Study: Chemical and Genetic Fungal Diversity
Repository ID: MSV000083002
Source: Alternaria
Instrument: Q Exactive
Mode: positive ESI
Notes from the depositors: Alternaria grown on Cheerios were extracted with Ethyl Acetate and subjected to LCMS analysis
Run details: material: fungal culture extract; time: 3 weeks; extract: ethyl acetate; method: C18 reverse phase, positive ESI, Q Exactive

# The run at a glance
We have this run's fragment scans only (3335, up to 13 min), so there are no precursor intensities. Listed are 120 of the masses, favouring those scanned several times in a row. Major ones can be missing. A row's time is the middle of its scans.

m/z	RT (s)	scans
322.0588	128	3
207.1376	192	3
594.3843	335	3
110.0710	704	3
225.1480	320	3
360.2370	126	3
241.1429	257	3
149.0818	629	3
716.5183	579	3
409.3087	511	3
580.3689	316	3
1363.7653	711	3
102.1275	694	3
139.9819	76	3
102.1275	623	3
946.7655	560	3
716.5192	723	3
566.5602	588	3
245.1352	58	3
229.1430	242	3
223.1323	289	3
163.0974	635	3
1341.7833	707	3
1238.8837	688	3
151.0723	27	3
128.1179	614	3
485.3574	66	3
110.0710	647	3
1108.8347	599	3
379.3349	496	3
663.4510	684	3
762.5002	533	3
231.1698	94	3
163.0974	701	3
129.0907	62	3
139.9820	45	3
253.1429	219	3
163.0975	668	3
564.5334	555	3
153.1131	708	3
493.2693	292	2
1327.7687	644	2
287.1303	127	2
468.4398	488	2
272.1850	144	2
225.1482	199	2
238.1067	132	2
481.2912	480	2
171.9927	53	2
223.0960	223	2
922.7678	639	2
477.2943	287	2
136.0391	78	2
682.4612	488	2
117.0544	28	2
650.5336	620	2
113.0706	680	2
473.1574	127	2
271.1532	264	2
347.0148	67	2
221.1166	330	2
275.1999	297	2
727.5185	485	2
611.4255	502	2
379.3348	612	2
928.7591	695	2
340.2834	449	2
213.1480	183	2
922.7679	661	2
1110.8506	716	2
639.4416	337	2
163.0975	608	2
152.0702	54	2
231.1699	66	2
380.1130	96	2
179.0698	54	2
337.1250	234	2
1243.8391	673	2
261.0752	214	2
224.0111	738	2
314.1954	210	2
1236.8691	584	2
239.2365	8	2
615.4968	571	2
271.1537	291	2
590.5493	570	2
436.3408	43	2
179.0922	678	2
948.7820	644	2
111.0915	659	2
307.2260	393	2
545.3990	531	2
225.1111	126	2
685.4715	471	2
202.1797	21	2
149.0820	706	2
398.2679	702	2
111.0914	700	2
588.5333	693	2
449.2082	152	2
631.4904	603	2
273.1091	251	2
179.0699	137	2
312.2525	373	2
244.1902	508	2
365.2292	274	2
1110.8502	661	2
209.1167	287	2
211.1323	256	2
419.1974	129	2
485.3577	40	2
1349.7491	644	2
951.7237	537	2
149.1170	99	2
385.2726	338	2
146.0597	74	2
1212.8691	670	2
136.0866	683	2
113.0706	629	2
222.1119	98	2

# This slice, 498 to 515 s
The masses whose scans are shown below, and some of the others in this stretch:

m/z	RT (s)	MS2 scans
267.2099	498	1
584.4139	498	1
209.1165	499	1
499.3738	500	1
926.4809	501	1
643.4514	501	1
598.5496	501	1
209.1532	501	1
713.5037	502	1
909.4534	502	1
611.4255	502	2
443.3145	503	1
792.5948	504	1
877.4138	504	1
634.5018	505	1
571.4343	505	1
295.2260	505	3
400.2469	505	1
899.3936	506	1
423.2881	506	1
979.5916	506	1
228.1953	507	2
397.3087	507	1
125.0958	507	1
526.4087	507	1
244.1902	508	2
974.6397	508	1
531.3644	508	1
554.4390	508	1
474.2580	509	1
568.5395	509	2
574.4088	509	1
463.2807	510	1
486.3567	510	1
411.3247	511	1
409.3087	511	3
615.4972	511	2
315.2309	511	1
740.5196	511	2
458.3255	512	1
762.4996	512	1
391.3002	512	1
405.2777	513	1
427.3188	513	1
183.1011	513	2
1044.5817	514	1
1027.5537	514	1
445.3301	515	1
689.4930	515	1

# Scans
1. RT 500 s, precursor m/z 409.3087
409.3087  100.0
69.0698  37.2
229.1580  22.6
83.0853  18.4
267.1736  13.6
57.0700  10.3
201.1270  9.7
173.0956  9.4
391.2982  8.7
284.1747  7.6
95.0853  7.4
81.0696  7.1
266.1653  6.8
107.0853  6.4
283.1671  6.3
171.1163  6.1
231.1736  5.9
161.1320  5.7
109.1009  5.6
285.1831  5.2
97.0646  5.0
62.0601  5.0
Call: Composition C28H41O2+; not identified further.
Peaks: m/z 409.3087 precursor | m/z 391.2982 C28H39O+ (loss of H2O) | m/z 267.1736 C19H23O+ | m/z 266.1653 C19H22O+• | m/z 231.1736 C16H23O+ | m/z 229.1580 C16H21O+ | m/z 201.1270 C14H17O+ | m/z 173.0956 C12H13O+ | m/z 171.1163 C13H15+ | m/z 161.1320 C12H17+ | m/z 109.1009 C8H13+ | m/z 107.0853 C8H11+ | m/z 97.0646 C6H9O+ | m/z 95.0853 C7H11+ | m/z 83.0853 C6H11+ | m/z 81.0696 C6H9+ | m/z 69.0698 C5H9+ | m/z 57.0700 C4H9+

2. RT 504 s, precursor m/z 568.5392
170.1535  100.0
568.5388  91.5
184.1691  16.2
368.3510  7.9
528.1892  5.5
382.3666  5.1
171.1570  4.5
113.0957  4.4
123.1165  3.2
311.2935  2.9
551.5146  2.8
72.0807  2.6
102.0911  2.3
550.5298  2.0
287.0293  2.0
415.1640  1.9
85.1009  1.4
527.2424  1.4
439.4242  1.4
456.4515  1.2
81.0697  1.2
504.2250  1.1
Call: Ion C34H70N3O3+; neutral C34H69N3O3, RDBE 2; structure open.
Peaks: m/z 568.5388 precursor | m/z 382.3666 C24H48NO2+ | m/z 368.3510 C23H46NO2+ | m/z 184.1691 C11H22NO+ | m/z 170.1535 C10H20NO+ | m/z 113.0957 C7H13O+

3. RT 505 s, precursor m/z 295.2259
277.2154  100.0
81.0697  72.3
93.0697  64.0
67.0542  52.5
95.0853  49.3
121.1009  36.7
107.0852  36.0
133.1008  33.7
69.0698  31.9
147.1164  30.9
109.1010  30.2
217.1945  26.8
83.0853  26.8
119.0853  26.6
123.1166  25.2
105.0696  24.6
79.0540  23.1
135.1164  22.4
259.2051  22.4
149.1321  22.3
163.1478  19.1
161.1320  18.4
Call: Composition C18H31O3+; not identified further.
Peaks: m/z 277.2154 C18H29O2+ (loss of H2O) | m/z 259.2051 C18H27O+ (loss of 2 H2O) | m/z 217.1945 C16H25+ (loss of C2H6O3) | m/z 163.1478 C12H19+ | m/z 161.1320 C12H17+ | m/z 149.1321 C11H17+ | m/z 147.1164 C11H15+ | m/z 135.1164 C10H15+ | m/z 133.1008 C10H13+ | m/z 123.1166 C9H15+ | m/z 121.1009 C9H13+ | m/z 119.0853 C9H11+ | m/z 109.1010 C8H13+ | m/z 107.0852 C8H11+ | m/z 105.0696 C8H9+ | m/z 95.0853 C7H11+ | m/z 93.0697 C7H9+ | m/z 83.0853 C6H11+ | m/z 81.0697 C6H9+ | m/z 79.0540 C6H7+ | m/z 69.0698 C5H9+ | m/z 67.0542 C5H7+

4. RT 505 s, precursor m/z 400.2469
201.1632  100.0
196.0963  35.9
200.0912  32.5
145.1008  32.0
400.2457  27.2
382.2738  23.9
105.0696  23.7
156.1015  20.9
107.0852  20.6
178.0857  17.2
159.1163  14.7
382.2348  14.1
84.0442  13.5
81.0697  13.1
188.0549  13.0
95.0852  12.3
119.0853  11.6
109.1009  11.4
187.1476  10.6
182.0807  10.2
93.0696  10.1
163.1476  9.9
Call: Likely formula C24H33NO4 ([M+H]+, ion C24H34NO4+).
Peaks: m/z 400.2457 precursor | m/z 201.1632 C15H21+ | m/z 200.0912 C9H14NO4+ | m/z 196.0963 C10H14NO3+ | m/z 187.1476 C14H19+ | m/z 182.0807 C9H12NO3+ | m/z 178.0857 C10H12NO2+ | m/z 163.1476 C12H19+ | m/z 159.1163 C12H15+ | m/z 156.1015 C8H14NO2+ | m/z 145.1008 C11H13+ | m/z 119.0853 C9H11+ | m/z 109.1009 C8H13+ | m/z 107.0852 C8H11+ | m/z 105.0696 C8H9+ | m/z 95.0852 C7H11+ | m/z 93.0696 C7H9+ | m/z 84.0442 C4H6NO+ | m/z 81.0697 C6H9+
Structure candidates for C24H33NO4 [M+H]+, most likely first: CC=CC=CC1C=CC2CC(C)CCC2C1(C)C(=O)C1C(=O)NC(C(C)O)C1=O 0.17 | CC=CC=CC1C=CC2CC(C)CCC2C1(C)C(=O)C1=C(O)C(CO)N(C)C1=O (in silico) 0.07 | something else 0.76

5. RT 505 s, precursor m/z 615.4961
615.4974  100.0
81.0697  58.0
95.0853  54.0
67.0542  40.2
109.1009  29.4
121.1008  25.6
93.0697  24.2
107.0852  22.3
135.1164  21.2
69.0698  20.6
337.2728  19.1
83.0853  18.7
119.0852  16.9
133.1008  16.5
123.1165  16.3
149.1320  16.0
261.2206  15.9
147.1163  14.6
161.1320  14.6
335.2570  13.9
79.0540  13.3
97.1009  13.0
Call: Composition C39H67O5+; not identified further. Likely class: Glycerolipids.
Peaks: m/z 615.4974 precursor | m/z 337.2728 C21H37O3+ | m/z 335.2570 C21H35O3+ | m/z 261.2206 C18H29O+ | m/z 161.1320 C12H17+ | m/z 149.1320 C11H17+ | m/z 147.1163 C11H15+ | m/z 135.1164 C10H15+ | m/z 133.1008 C10H13+ | m/z 123.1165 C9H15+ | m/z 121.1008 C9H13+ | m/z 119.0852 C9H11+ | m/z 109.1009 C8H13+ | m/z 107.0852 C8H11+ | m/z 97.1009 C7H13+ | m/z 95.0853 C7H11+ | m/z 93.0697 C7H9+ | m/z 83.0853 C6H11+ | m/z 81.0697 C6H9+ | m/z 79.0540 C6H7+ | m/z 69.0698 C5H9+ | m/z 67.0542 C5H7+

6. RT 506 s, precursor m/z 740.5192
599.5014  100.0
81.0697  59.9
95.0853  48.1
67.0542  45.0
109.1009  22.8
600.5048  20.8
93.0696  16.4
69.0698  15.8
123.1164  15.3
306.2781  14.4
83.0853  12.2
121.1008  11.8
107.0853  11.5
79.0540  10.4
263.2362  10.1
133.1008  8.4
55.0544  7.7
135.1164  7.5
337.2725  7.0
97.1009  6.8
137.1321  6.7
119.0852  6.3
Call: [M+H]+ of PE 36:4, C41H74NO8P (rule-based lipid annotation). Only the total of carbons and double bonds is known.
Peaks: m/z 599.5014 C39H67O4+ | m/z 337.2725 C21H37O3+ | m/z 306.2781 C20H36NO+ | m/z 263.2362 C18H31O+ | m/z 137.1321 C10H17+ | m/z 135.1164 C10H15+ | m/z 133.1008 C10H13+ | m/z 123.1164 C9H15+ | m/z 121.1008 C9H13+ | m/z 119.0852 C9H11+ | m/z 109.1009 C8H13+ | m/z 107.0853 C8H11+ | m/z 97.1009 C7H13+ | m/z 95.0853 C7H11+ | m/z 93.0696 C7H9+ | m/z 83.0853 C6H11+ | m/z 81.0697 C6H9+ | m/z 79.0540 C6H7+ | m/z 69.0698 C5H9+ | m/z 67.0542 C5H7+ | m/z 55.0544 C4H7+

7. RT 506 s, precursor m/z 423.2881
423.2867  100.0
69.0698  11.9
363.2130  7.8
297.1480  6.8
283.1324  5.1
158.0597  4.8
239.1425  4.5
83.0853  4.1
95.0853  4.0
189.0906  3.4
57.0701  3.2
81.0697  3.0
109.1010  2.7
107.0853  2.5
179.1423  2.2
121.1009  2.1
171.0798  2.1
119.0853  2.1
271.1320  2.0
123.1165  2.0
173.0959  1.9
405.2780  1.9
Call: Composition C28H39O3+; not identified further.
Peaks: m/z 423.2867 precursor | m/z 405.2780 C28H37O2+ (loss of H2O) | m/z 297.1480 C19H21O3+ | m/z 283.1324 C18H19O3+ | m/z 271.1320 C17H19O3+ | m/z 239.1425 C17H19O+ | m/z 189.0906 C12H13O2+ | m/z 179.1423 C12H19O+ | m/z 173.0959 C12H13O+ | m/z 171.0798 C12H11O+ | m/z 123.1165 C9H15+ | m/z 121.1009 C9H13+ | m/z 119.0853 C9H11+ | m/z 109.1010 C8H13+ | m/z 107.0853 C8H11+ | m/z 95.0853 C7H11+ | m/z 83.0853 C6H11+ | m/z 81.0697 C6H9+ | m/z 69.0698 C5H9+ | m/z 57.0701 C4H9+

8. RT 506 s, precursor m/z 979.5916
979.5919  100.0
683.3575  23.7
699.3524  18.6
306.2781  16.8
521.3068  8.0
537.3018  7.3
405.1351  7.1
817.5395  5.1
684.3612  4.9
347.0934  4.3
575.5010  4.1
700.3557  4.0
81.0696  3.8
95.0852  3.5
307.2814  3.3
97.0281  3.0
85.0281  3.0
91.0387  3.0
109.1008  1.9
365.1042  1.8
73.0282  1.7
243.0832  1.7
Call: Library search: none. Formula: undetermined. Precursor loses C6H10O5 to 817.5395. Fragments with one fitting formula: 109.1008 C8H13+, 97.0281 C5H5O2+, 95.0852 C7H11+, 91.0387 C3H7O3+, 85.0281 C4H5O2+, 81.0696 C6H9+, 73.0282 C3H5O2+.

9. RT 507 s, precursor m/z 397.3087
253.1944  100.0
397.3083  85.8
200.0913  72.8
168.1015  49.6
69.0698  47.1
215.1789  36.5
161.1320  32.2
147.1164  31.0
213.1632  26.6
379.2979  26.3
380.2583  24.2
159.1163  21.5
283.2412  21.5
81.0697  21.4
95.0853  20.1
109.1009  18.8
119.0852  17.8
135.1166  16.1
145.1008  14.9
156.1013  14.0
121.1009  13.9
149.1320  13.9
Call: Composition C27H41O2+; not identified further.
Peaks: m/z 397.3083 precursor | m/z 379.2979 C27H39O+ (loss of H2O) | m/z 283.2412 C21H31+ | m/z 253.1944 C19H25+ | m/z 215.1789 C16H23+ | m/z 213.1632 C16H21+ | m/z 161.1320 C12H17+ | m/z 159.1163 C12H15+ | m/z 149.1320 C11H17+ | m/z 147.1164 C11H15+ | m/z 145.1008 C11H13+ | m/z 135.1166 C10H15+ | m/z 121.1009 C9H13+ | m/z 119.0852 C9H11+ | m/z 109.1009 C8H13+ | m/z 95.0853 C7H11+ | m/z 81.0697 C6H9+ | m/z 69.0698 C5H9+
Structure candidates, most likely first: diosgenin, CC1CCC2(OC1)OC1CC3C4CC=C5CC(O)CCC5(C)C4CCC3(C)C1C2C as [M+H-H2O]+ 0.24 | Spirosta-3,5-diene, CC1CCC2(OC1)OC1CC3C4CC=C5C=CCCC5(C)C4CCC3(C)C1C2C as [M+H]+ 0.07 | C=C1C2CC3C(CCC4CC(O)CCC43C)C2CC2OC3(CCC(C)CO3)C(C)C12 as [M+H-H2O]+ 0.04 | Chlorogenin, CC1CCC2(OC1)OC1CC3C4CC(O)C5CC(O)CCC5(C)C4CCC3(C)C1C2C as [M+H-2H2O]+ 0.04 | something else 0.61

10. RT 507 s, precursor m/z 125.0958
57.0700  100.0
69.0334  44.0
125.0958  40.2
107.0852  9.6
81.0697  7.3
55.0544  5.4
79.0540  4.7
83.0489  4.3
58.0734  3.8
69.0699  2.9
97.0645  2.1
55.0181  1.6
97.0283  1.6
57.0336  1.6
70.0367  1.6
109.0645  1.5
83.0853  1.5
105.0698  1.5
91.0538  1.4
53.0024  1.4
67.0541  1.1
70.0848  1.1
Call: Composition C8H13O+; not identified further.
Peaks: m/z 125.0958 precursor | m/z 107.0852 C8H11+ (loss of H2O) | m/z 83.0489 C5H7O+ (loss of C3H6) | m/z 81.0697 C6H9+ (loss of C2H4O) | m/z 79.0540 C6H7+ (loss of C2H6O) | m/z 69.0334 C4H5O+ (loss of C4H8) | m/z 57.0700 C4H9+ (loss of C4H4O) | m/z 55.0544 C4H7+ (loss of C4H6O)

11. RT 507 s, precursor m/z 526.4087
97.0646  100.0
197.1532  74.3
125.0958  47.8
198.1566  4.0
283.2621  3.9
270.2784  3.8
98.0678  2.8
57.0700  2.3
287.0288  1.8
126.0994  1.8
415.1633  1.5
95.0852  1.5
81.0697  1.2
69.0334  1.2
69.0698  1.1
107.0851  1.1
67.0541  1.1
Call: Best ion formula, uncertain: C30H56NO6+.
Peaks: m/z 197.1532 C12H21O2+ | m/z 125.0958 C8H13O+ | m/z 97.0646 C6H9O+

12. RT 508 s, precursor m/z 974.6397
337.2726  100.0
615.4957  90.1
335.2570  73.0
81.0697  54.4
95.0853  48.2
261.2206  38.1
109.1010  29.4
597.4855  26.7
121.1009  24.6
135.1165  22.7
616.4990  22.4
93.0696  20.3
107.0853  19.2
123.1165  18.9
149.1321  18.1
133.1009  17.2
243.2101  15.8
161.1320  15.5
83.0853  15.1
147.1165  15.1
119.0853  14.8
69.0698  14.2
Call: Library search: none. Formula: undetermined. Fragments with one fitting formula: 161.1320 C12H17+, 149.1321 C11H17+, 147.1165 C11H15+, 135.1165 C10H15+, 133.1009 C10H13+, 123.1165 C9H15+, 121.1009 C9H13+, 119.0853 C9H11+, 109.1010 C8H13+, 107.0853 C8H11+, 95.0853 C7H11+, 93.0696 C7H9+, 83.0853 C6H11+, 81.0697 C6H9+, 69.0698 C5H9+.

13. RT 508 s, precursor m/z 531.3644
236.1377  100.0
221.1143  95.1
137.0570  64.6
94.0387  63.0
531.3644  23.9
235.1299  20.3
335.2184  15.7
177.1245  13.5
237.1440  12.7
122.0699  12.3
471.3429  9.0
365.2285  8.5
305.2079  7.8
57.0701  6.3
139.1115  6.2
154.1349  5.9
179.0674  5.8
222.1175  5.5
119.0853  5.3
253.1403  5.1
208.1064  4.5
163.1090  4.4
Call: Likely formula C30H52O6 ([M+Na]+, ion C30H52NaO6+).
Peaks: m/z 531.3644 precursor | m/z 471.3429 C28H48NaO4+ (loss of C2H4O2) | m/z 365.2285 C19H34NaO5+ | m/z 335.2184 C18H32NaO4+ | m/z 305.2079 C17H30NaO3+ | m/z 253.1403 C12H22NaO4+ | m/z 235.1299 C12H20NaO3+ | m/z 221.1143 C11H18NaO3+ | m/z 179.0674 C8H12NaO3+ | m/z 177.1245 C10H18NaO+ | m/z 163.1090 C9H16NaO+ | m/z 139.1115 C9H15O+ | m/z 137.0570 C6H10NaO2+ | m/z 119.0853 C9H11+ | m/z 57.0701 C4H9+

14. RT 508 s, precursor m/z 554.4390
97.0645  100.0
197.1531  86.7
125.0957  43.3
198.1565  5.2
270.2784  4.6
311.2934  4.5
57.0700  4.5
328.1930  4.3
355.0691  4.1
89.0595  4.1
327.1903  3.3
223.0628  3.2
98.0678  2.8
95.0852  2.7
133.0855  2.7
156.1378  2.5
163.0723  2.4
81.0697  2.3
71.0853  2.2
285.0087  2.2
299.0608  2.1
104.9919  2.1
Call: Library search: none. Formula candidates: C32H60NO6+, score 0.49. Fragments with one fitting formula: 125.0957 C8H13O+, 97.0645 C6H9O+.

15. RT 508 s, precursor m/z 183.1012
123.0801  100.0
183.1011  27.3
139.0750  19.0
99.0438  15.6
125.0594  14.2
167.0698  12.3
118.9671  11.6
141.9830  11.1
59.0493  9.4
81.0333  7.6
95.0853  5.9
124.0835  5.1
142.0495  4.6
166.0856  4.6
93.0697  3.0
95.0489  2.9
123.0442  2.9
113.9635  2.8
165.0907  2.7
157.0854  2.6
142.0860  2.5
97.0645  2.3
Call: Likely formula C10H14O3 ([M+H]+, ion C10H15O3+).
Peaks: m/z 183.1011 precursor | m/z 167.0698 C9H11O3+ (loss of CH4) | m/z 139.0750 C8H11O2+ (loss of C2H4O) | m/z 125.0594 C7H9O2+ (loss of C3H6O) | m/z 123.0801 C8H11O+ (loss of C2H4O2) | m/z 99.0438 C5H7O2+ (loss of C5H8O) | m/z 95.0853 C7H11+ (loss of C3H4O3) | m/z 81.0333 C5H5O+ | m/z 59.0493 C3H7O+
Structure candidates for C10H14O3 [M+H]+, most likely first: 3-(5-propylfuran-2-yl)propanoic acid, CCCc1ccc(CCC(=O)O)o1 0.08 | 1-(furan-3-yl)butyl acetate, CCCC(OC(C)=O)c1ccoc1 0.04 | something else 0.88

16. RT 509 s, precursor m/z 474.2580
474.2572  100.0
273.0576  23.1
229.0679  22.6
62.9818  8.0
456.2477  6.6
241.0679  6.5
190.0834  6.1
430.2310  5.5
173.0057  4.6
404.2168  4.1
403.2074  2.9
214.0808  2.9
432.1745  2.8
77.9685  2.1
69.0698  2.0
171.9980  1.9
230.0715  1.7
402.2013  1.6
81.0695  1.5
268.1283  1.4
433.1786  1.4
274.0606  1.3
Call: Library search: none. Formula: undetermined. Precursor loses H2O to 456.2477. Fragments with one fitting formula: 81.0695 C6H9+, 69.0698 C5H9+.

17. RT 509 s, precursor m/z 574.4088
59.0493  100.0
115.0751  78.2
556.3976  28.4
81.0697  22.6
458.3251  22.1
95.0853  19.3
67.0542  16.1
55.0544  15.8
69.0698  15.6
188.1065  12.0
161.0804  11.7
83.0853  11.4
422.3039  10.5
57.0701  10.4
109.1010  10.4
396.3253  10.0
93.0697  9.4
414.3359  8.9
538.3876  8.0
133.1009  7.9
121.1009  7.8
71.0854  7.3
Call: Composition C34H56NO6+; not identified further.
Peaks: m/z 556.3976 C34H54NO5+ (loss of H2O) | m/z 538.3876 C34H52NO4+ (loss of 2 H2O) | m/z 458.3251 C28H44NO4+ | m/z 414.3359 C27H44NO2+ | m/z 396.3253 C27H42NO+ | m/z 188.1065 C12H14NO+ | m/z 161.0804 C7H13O4+ | m/z 133.1009 C10H13+ | m/z 121.1009 C9H13+ | m/z 115.0751 C6H11O2+ | m/z 109.1010 C8H13+ | m/z 95.0853 C7H11+ | m/z 93.0697 C7H9+ | m/z 83.0853 C6H11+ | m/z 81.0697 C6H9+ | m/z 71.0854 C5H11+ | m/z 69.0698 C5H9+ | m/z 67.0542 C5H7+ | m/z 59.0493 C3H7O+ | m/z 57.0701 C4H9+ | m/z 55.0544 C4H7+

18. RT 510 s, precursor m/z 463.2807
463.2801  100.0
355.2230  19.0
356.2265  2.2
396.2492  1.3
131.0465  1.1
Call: Likely formula C28H40O4 ([M+Na]+, ion C28H40NaO4+).
Peaks: m/z 463.2801 precursor | m/z 355.2230 C21H32NaO3+ | m/z 131.0465 C7H8NaO+
Structure candidates for C28H40O4 [M+Na]+, most likely first: Jiangxienone, CC(C)C(C)C=CC(C)C1CCC2C(=CC(=O)OC3(C)CCC=CC3=O)C(=O)CCC21C 0.48 | something else 0.52

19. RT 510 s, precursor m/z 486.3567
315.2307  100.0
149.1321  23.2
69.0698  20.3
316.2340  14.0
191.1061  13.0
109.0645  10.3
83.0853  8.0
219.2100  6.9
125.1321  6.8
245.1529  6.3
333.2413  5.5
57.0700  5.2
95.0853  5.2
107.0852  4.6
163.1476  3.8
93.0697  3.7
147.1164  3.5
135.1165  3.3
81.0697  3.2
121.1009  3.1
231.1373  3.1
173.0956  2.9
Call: Best ion formula, uncertain: C30H48NO4+. This ion alone may not settle the call.
Peaks: m/z 333.2413 C21H33O3+ | m/z 315.2307 C21H31O2+ | m/z 245.1529 C16H21O2+ | m/z 219.2100 C16H27+ | m/z 191.1061 C12H15O2+ | m/z 149.1321 C11H17+ | m/z 125.1321 C9H17+ | m/z 109.0645 C7H9O+ | m/z 107.0852 C8H11+ | m/z 95.0853 C7H11+ | m/z 83.0853 C6H11+ | m/z 69.0698 C5H9+ | m/z 57.0700 C4H9+

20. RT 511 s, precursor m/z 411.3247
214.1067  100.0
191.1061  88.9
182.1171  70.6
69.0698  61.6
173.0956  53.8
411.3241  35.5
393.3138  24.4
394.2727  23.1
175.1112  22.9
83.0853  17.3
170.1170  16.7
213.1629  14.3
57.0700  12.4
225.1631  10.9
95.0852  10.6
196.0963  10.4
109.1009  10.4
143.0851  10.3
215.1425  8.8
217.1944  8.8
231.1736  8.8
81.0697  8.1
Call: Composition C28H43O2+; not identified further.
Peaks: m/z 411.3241 precursor | m/z 393.3138 C28H41O+ (loss of H2O) | m/z 231.1736 C16H23O+ | m/z 225.1631 C17H21+ | m/z 217.1944 C16H25+ | m/z 215.1425 C15H19O+ | m/z 213.1629 C16H21+ | m/z 191.1061 C12H15O2+ | m/z 175.1112 C12H15O+ | m/z 173.0956 C12H13O+ | m/z 143.0851 C11H11+ | m/z 109.1009 C8H13+ | m/z 95.0852 C7H11+ | m/z 83.0853 C6H11+ | m/z 81.0697 C6H9+ | m/z 69.0698 C5H9+ | m/z 57.0700 C4H9+

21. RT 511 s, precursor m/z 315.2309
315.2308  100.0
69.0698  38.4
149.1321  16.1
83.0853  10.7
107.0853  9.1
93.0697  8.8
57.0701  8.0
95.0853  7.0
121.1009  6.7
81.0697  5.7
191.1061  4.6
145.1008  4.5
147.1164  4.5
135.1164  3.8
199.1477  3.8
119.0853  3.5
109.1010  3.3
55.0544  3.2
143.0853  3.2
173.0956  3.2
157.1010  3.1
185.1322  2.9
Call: Composition C21H31O2+; not identified further.
Peaks: m/z 315.2308 precursor | m/z 199.1477 C15H19+ | m/z 191.1061 C12H15O2+ | m/z 185.1322 C14H17+ | m/z 173.0956 C12H13O+ | m/z 157.1010 C12H13+ | m/z 149.1321 C11H17+ | m/z 147.1164 C11H15+ | m/z 145.1008 C11H13+ | m/z 143.0853 C11H11+ | m/z 135.1164 C10H15+ | m/z 121.1009 C9H13+ | m/z 119.0853 C9H11+ | m/z 109.1010 C8H13+ | m/z 107.0853 C8H11+ | m/z 95.0853 C7H11+ | m/z 93.0697 C7H9+ | m/z 83.0853 C6H11+ | m/z 81.0697 C6H9+ | m/z 69.0698 C5H9+ | m/z 57.0701 C4H9+ | m/z 55.0544 C4H7+

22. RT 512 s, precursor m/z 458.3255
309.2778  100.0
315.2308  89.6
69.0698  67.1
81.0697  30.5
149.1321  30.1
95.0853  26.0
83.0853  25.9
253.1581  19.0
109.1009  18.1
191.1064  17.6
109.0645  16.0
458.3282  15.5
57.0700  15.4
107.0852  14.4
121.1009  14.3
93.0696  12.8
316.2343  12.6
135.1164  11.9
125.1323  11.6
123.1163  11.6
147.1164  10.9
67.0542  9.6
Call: Elutes with scan 18, and the two masses fit one molecule, C28H40O4, as [M+Na]+ there and [M+NH4]+ here. So this ion is probably C28H44NO4+.
Peaks: m/z 458.3282 precursor | m/z 315.2308 C21H31O2+ | m/z 309.2778 C20H37O2+ | m/z 253.1581 C18H21O+ | m/z 191.1064 C12H15O2+ | m/z 149.1321 C11H17+ | m/z 147.1164 C11H15+ | m/z 135.1164 C10H15+ | m/z 125.1323 C9H17+ | m/z 123.1163 C9H15+ | m/z 121.1009 C9H13+ | m/z 109.1009 C8H13+ | m/z 109.0645 C7H9O+ | m/z 107.0852 C8H11+ | m/z 95.0853 C7H11+ | m/z 93.0696 C7H9+ | m/z 83.0853 C6H11+ | m/z 81.0697 C6H9+ | m/z 69.0698 C5H9+ | m/z 67.0542 C5H7+ | m/z 57.0700 C4H9+

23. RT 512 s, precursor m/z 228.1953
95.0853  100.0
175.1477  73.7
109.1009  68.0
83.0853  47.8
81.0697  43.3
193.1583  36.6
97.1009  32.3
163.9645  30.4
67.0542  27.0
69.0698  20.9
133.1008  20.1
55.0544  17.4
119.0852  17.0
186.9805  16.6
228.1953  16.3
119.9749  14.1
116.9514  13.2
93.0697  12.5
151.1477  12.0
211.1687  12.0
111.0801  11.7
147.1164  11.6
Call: Composition C13H26NO2+; not identified further. Likely class: Fatty Acyls.
Peaks: m/z 228.1953 precursor | m/z 211.1687 C13H23O2+ (loss of NH3) | m/z 193.1583 C13H21O+ (loss of H2O + NH3) | m/z 175.1477 C13H19+ (loss of 2 H2O + NH3) | m/z 151.1477 C11H19+ (loss of C2H7NO2) | m/z 147.1164 C11H15+ | m/z 133.1008 C10H13+ | m/z 119.0852 C9H11+ | m/z 111.0801 C7H11O+ | m/z 109.1009 C8H13+ | m/z 97.1009 C7H13+ | m/z 95.0853 C7H11+ | m/z 93.0697 C7H9+ | m/z 83.0853 C6H11+ | m/z 81.0697 C6H9+ | m/z 69.0698 C5H9+ | m/z 67.0542 C5H7+ | m/z 55.0544 C4H7+

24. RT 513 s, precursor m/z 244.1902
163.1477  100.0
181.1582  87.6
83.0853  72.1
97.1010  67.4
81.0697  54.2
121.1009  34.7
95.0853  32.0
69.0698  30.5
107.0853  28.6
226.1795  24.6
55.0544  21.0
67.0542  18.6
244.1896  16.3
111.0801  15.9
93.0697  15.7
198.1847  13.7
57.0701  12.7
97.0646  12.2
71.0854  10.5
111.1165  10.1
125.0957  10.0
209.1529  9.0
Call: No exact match. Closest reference: Brassylic acid, O=C(O)CCCCCCCCCCCC(=O)O ([M+H]+ 245.1747), shifted by -0.9840 (+HN -O). (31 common, 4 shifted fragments) Likely C13H25NO3, observed as [M+H]+. Suggests O replaced by NH (such as acid to amide). The formula is firmer than the structure.
Peaks: m/z 244.1896 precursor | m/z 226.1795 C13H24NO2+ (loss of H2O) | m/z 209.1529 C13H21O2+ (loss of H2O + NH3) | m/z 198.1847 C12H24NO+ (loss of CH2O2) | m/z 181.1582 C12H21O+ (loss of CH5NO2) | m/z 163.1477 C12H19+ | m/z 125.0957 C8H13O+ | m/z 121.1009 C9H13+ | m/z 111.0801 C7H11O+ | m/z 107.0853 C8H11+ | m/z 97.1010 C7H13+ | m/z 97.0646 C6H9O+ | m/z 95.0853 C7H11+ | m/z 93.0697 C7H9+ | m/z 83.0853 C6H11+ | m/z 81.0697 C6H9+ | m/z 71.0854 C5H11+ | m/z 69.0698 C5H9+ | m/z 67.0542 C5H7+ | m/z 57.0701 C4H9+ | m/z 55.0544 C4H7+

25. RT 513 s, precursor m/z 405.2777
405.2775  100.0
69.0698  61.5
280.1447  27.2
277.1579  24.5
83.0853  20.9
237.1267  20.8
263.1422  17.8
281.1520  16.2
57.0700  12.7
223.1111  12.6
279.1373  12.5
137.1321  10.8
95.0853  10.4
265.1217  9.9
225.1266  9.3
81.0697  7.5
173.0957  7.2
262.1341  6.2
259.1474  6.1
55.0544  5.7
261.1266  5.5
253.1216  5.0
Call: Best ion formula, uncertain: C28H37O2+.
Peaks: m/z 405.2775 precursor | m/z 281.1520 C19H21O2+ | m/z 280.1447 C19H20O2+• | m/z 279.1373 C19H19O2+ | m/z 277.1579 C20H21O+ | m/z 265.1217 C18H17O2+ | m/z 263.1422 C19H19O+ | m/z 262.1341 C19H18O+• | m/z 261.1266 C19H17O+ | m/z 259.1474 C20H19+ | m/z 253.1216 C17H17O2+ | m/z 237.1267 C17H17O+ | m/z 225.1266 C16H17O+ | m/z 223.1111 C16H15O+ | m/z 173.0957 C12H13O+ | m/z 137.1321 C10H17+ | m/z 95.0853 C7H11+ | m/z 83.0853 C6H11+ | m/z 81.0697 C6H9+ | m/z 69.0698 C5H9+ | m/z 57.0700 C4H9+ | m/z 55.0544 C4H7+

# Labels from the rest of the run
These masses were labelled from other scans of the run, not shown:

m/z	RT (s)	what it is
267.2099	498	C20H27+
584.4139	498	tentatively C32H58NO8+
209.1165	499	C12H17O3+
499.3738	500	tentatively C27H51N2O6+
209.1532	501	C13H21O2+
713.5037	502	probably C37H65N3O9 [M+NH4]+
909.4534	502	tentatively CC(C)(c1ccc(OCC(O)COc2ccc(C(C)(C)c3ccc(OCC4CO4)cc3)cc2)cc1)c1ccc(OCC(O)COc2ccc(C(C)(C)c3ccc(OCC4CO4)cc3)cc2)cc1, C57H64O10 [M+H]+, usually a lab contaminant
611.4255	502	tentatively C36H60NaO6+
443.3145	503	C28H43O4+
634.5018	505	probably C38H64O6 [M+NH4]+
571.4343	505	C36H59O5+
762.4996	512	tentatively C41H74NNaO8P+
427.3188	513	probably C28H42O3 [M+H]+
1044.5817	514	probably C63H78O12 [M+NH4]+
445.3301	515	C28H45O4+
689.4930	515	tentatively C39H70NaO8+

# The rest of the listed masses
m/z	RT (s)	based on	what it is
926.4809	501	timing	probably [M+NH4]+ of the molecule that gives 909.4534 (C57H64O10), usually a lab contaminant
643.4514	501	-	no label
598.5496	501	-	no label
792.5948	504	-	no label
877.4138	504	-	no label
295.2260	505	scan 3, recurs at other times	C18H31O3+ (perhaps background, or a peak's tail)
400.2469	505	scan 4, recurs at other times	probably C24H33NO4 [M+H]+ (perhaps background, or a peak's tail)
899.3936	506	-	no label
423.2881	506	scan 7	C28H39O3+
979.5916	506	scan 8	no label
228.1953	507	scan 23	C13H26NO2+
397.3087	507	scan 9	C27H41O2+
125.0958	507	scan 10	C8H13O+
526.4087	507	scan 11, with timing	probably [M+NH4]+ of the molecule that gives 531.3644 (C30H52O6)
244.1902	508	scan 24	probably C13H25NO3 [M+H]+
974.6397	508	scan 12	no label
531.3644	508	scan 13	probably C30H52O6 [M+Na]+
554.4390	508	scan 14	no label
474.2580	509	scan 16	no label
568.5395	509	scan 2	C34H70N3O3+
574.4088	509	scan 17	C34H56NO6+
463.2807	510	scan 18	probably C28H40O4 [M+Na]+
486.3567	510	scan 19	tentatively C30H48NO4+
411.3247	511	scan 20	C28H43O2+
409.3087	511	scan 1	C28H41O2+
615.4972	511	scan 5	C39H67O5+
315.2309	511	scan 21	C21H31O2+
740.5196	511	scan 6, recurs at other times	PE 36:4, C41H74NO8P [M+H]+ (perhaps background, or a peak's tail)
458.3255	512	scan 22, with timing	probably [M+NH4]+ of the molecule that gives 463.2807 (C28H40O4)
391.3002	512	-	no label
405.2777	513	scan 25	tentatively C28H37O2+
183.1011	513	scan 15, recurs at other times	probably C10H14O3 [M+H]+ (perhaps background, or a peak's tail)
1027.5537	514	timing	probably [M+H]+ of the molecule that gives 1044.5817 (C63H78O12)

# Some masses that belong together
- At 502 s, 2 masses probably come from one molecule, tentatively CC(C)(c1ccc(OCC(O)COc2ccc(C(C)(C)c3ccc(OCC4CO4)cc3)cc2)cc1)c1ccc(OCC(O)COc2ccc(C(C)(C)c3ccc(OCC4CO4)cc3)cc2)cc1 (C57H64O10), usually a lab contaminant: 909.4534 [M+H]+ and 926.4809 [M+NH4]+.
- At 508 s, 2 masses probably come from one molecule, C30H52O6: 531.3644 [M+Na]+ and 526.4087 [M+NH4]+.
- At 510 s, 2 masses probably come from one molecule, C28H40O4: 463.2807 [M+Na]+ and 458.3255 [M+NH4]+.
- At 514 s, 2 masses probably come from one molecule, C63H78O12: 1044.5817 [M+NH4]+ and 1027.5537 [M+H]+.